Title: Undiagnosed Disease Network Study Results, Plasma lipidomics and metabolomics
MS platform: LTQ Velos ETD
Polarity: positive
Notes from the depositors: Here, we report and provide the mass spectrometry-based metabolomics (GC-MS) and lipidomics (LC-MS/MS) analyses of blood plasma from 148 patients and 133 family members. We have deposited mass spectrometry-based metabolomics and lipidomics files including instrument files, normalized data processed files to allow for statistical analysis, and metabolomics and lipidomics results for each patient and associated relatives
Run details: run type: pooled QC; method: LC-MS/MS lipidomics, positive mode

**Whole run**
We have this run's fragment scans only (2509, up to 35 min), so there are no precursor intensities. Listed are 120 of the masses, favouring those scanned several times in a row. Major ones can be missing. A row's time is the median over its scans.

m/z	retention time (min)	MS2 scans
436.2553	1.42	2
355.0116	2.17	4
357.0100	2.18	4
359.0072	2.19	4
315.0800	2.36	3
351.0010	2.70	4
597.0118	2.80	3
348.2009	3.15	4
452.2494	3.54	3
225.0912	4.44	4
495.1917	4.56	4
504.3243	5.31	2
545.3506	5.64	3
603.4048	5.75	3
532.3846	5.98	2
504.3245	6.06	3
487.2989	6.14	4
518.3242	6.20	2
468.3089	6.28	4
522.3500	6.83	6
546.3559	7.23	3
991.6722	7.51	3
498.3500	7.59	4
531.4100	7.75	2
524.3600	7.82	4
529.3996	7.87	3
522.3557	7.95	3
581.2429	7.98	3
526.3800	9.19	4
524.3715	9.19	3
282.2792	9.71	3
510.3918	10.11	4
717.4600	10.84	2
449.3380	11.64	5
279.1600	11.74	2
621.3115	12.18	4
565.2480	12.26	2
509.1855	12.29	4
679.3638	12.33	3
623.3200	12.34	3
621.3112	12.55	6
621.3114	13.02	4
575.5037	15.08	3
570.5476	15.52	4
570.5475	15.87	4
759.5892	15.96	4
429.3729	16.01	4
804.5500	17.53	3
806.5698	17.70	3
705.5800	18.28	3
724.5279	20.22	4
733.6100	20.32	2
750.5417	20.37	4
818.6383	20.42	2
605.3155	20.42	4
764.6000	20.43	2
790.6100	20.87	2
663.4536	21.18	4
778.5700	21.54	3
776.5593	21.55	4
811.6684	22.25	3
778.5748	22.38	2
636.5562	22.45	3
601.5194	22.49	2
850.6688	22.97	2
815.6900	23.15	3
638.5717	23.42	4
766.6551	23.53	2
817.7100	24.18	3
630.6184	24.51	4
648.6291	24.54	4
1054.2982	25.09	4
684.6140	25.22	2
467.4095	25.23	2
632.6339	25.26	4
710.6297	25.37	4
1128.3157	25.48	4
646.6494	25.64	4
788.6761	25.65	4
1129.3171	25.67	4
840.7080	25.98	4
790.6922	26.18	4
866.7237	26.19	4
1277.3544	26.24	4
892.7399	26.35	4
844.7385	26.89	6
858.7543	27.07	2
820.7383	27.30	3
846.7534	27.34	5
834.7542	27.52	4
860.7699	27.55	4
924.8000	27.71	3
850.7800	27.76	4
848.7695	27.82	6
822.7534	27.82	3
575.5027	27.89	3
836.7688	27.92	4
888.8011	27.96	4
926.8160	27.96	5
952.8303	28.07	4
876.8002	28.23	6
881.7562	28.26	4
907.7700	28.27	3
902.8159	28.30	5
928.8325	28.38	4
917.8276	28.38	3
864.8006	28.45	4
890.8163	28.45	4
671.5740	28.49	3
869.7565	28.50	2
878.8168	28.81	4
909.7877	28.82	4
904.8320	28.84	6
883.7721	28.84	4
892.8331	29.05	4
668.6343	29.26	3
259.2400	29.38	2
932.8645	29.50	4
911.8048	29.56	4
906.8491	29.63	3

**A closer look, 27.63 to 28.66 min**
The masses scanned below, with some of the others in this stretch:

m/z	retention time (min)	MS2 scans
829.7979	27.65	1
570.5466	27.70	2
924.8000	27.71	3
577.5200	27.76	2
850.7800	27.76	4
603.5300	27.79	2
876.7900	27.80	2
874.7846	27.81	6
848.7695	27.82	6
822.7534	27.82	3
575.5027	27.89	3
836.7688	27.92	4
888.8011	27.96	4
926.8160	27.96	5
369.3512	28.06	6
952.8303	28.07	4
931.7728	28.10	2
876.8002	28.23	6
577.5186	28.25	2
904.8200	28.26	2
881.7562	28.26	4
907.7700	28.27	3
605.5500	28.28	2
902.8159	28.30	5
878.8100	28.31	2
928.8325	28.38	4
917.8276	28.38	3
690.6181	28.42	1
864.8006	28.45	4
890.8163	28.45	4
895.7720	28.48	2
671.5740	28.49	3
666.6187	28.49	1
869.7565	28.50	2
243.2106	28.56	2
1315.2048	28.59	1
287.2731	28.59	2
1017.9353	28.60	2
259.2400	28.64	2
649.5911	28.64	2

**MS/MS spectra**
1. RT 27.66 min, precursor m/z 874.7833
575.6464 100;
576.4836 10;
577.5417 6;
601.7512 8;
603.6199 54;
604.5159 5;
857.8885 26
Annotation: Best ion formula, uncertain: C55H104NO6+. A better scan would help confirm this.

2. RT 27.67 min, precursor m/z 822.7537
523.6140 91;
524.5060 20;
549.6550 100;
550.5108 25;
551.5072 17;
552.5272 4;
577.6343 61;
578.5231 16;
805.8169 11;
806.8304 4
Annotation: Composition C51H100NO6+; not identified further. A better scan would help confirm this.

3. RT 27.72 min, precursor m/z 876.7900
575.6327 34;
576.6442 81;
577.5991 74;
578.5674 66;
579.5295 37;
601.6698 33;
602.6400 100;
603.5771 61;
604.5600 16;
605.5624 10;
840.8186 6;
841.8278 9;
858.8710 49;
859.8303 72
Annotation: Best ion formula, uncertain: C55H104NO6+. The selected precursor is its M+2 isotope peak.

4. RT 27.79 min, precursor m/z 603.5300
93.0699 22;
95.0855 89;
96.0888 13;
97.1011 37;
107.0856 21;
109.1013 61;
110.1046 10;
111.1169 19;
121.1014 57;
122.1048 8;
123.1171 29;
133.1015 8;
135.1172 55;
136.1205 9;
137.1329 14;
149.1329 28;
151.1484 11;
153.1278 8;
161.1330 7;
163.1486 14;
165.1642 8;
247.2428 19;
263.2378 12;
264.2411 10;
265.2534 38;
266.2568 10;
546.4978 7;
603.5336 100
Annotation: Tentative formulas, best first: C34H71N2O6+, score 0.70. If C34H71N2O6+: fragment formulas: 265.2534 C18H33O+, 263.2378 C18H31O+, 247.2428 C18H31+, 165.1642 C12H21+, 163.1486 C12H19+, 161.1330 C12H17+, 153.1278 C10H17O+, 151.1484 C11H19+, 149.1329 C11H17+, 137.1329 C10H17+, 135.1172 C10H15+, 133.1015 C10H13+, 123.1171 C9H15+, 121.1014 C9H13+, 111.1169 C8H15+, 109.1013 C8H13+, 107.0856 C8H11+, 97.1011 C7H13+, 95.0855 C7H11+, 93.0699 C7H9+.

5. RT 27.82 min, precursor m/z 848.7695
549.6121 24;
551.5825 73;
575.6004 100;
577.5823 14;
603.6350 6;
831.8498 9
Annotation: Composition C53H102NO6+; not identified further. Confidence 0.98. Likely class: Glycerolipids. A better scan would help confirm this.

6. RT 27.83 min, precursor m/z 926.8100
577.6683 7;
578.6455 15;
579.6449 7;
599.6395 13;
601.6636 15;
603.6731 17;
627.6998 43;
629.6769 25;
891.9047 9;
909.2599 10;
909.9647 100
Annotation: Composition C59H106NO6+; not identified further. The selected precursor is its M+2 isotope peak.

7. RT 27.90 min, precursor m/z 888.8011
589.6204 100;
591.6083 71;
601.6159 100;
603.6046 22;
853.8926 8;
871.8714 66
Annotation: Best ion formula, uncertain: C56H106NO6+.

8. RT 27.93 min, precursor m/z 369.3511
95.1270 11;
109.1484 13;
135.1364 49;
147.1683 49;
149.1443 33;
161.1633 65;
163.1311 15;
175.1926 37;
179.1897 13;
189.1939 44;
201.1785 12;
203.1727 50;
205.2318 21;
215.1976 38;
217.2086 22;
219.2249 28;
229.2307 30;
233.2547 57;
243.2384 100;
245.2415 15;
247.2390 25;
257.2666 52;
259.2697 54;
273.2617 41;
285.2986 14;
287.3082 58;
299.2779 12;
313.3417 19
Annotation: Composition C27H45+; not identified further. A better scan would help confirm this. Some main peaks are unassigned, so the spectrum may be mixed.

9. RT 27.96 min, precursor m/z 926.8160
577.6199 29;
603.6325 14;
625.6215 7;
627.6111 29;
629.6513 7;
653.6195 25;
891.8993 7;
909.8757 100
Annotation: Best ion formula, uncertain: C59H108NO6+. Some main peaks are unassigned, so the spectrum may be mixed.

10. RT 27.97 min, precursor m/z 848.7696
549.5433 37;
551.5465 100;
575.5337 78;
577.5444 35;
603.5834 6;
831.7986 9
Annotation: Composition C53H102NO6+; not identified further. A better scan would help confirm this.

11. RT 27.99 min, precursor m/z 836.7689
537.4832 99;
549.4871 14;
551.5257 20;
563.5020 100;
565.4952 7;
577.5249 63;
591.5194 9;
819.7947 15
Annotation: Composition C52H102NO6+; not identified further.

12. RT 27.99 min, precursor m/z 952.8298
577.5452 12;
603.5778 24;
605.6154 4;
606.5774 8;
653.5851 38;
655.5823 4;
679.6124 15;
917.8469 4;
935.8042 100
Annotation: Best ion formula, uncertain: C61H110NO6+.
Peaks:
  653.5851 C44H77O3+
  935.8042 C61H107O6+ (NH3 lost)

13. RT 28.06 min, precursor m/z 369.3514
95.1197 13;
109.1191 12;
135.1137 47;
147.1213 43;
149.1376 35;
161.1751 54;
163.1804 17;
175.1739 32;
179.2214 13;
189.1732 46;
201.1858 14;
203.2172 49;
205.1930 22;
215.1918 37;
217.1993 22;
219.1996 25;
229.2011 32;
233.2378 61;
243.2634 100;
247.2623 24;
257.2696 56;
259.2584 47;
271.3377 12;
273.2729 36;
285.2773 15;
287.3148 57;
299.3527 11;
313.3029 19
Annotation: Best ion formula, uncertain: C27H45+. A better scan would help confirm this. Some main peaks are unassigned, so the spectrum may be mixed.

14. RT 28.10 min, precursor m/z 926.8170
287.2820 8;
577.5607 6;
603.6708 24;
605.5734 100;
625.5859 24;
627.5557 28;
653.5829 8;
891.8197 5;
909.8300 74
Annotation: Composition C59H108NO6+; not identified further. Confidence 0.93. Likely class: Glycerolipids. A better scan would help confirm this.
Peaks:
  627.5557 C38H75O6+

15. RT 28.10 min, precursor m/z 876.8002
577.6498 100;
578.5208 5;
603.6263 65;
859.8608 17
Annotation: Composition C55H106NO6+; not identified further. Confidence 0.98. Likely class: Glycerolipids. A better scan would help confirm this.

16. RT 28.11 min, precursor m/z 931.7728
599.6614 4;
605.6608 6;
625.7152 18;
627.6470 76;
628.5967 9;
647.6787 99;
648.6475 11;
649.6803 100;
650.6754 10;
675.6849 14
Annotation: Composition C59H104NaO6+; not identified further. A better scan would help confirm this.

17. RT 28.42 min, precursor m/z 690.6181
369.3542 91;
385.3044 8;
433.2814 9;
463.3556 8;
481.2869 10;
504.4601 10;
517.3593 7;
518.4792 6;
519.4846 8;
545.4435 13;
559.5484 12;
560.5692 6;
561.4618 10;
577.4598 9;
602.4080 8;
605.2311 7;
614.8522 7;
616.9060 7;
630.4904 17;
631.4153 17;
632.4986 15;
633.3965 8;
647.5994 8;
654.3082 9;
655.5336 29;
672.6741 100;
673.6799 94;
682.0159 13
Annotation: CE 20:4, C47H76O2, [M+NH4]+; cholesteryl ester by its class-specific fragments.
Peaks:
  463.3556 C32H47O2+

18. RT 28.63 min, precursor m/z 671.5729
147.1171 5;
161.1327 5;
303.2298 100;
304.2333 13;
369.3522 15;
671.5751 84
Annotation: A weak lead: CE 18:2, C45H76O2, [M+Na]+. Confidence 0.57.
Peaks:
  147.1171 C11H15+
  161.1327 C12H17+
  303.2298 C18H32NaO2+
  369.3522 C27H45+
  671.5751 C45H76NaO2+ precursor

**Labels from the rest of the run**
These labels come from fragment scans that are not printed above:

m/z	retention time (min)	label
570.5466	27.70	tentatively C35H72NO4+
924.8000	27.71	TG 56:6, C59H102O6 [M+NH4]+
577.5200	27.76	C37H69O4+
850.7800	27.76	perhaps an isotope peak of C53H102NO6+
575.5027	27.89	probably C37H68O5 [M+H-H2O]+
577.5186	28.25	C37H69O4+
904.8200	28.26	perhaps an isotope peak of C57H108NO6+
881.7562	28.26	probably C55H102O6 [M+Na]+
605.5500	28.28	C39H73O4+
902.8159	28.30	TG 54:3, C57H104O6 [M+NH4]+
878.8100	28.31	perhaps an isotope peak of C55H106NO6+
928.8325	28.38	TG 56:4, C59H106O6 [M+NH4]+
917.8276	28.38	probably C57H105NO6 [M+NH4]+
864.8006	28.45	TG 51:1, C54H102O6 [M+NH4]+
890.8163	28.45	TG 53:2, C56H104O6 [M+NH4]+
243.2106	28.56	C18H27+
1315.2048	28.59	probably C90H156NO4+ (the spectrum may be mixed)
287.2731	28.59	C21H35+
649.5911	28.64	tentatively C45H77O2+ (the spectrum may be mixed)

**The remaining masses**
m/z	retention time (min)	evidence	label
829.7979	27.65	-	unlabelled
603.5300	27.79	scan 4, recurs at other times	unlabelled (perhaps background, or a peak's tail)
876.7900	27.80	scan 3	perhaps an isotope peak of C55H104NO6+
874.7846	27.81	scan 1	tentatively C55H104NO6+
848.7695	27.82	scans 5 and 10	probably C53H102NO6+
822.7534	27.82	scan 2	probably C51H100NO6+
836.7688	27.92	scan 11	probably C52H102NO6+
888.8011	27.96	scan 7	tentatively C56H106NO6+
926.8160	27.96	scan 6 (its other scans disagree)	perhaps an isotope peak of C59H106NO6+
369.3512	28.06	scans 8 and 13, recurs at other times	probably C27H45+ (the spectrum may be mixed) (perhaps background, or a peak's tail)
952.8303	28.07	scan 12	tentatively C61H110NO6+
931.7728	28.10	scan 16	probably C59H104NaO6+
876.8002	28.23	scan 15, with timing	probably [M+NH4]+ of the molecule that gives 881.7562 (C55H102O6)
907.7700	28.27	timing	probably [M+Na]+ of the molecule that gives 902.8159 (TG 54:3)
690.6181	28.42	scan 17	CE 20:4, C47H76O2 [M+NH4]+
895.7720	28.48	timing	probably [M+Na]+ of the molecule that gives 890.8163 (TG 53:2)
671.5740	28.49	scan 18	tentatively CE 18:2, C45H76O2 [M+Na]+
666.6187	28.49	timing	probably [M+NH4]+ of the molecule that gives 671.5740 (tentatively CE 18:2)
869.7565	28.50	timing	probably [M+Na]+ of the molecule that gives 864.8006 (TG 51:1)
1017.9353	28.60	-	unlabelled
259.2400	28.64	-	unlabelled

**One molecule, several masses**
- At 28.26 min, 2 masses probably come from one molecule, C55H102O6: 881.7562 [M+Na]+ and 876.8002 [M+NH4]+.
- At 28.30 min, 2 masses probably come from one molecule, TG 54:3 (C57H104O6): 902.8159 [M+NH4]+ and 907.7700 [M+Na]+.
- At 28.45 min, 2 masses probably come from one molecule, TG 51:1 (C54H102O6): 864.8006 [M+NH4]+ and 869.7565 [M+Na]+.
- At 28.45 min, 2 masses probably come from one molecule, TG 53:2 (C56H104O6): 890.8163 [M+NH4]+ and 895.7720 [M+Na]+.
- At 28.49 min, 2 masses probably come from one molecule, tentatively CE 18:2 (C45H76O2): 671.5740 [M+Na]+ and 666.6187 [M+NH4]+.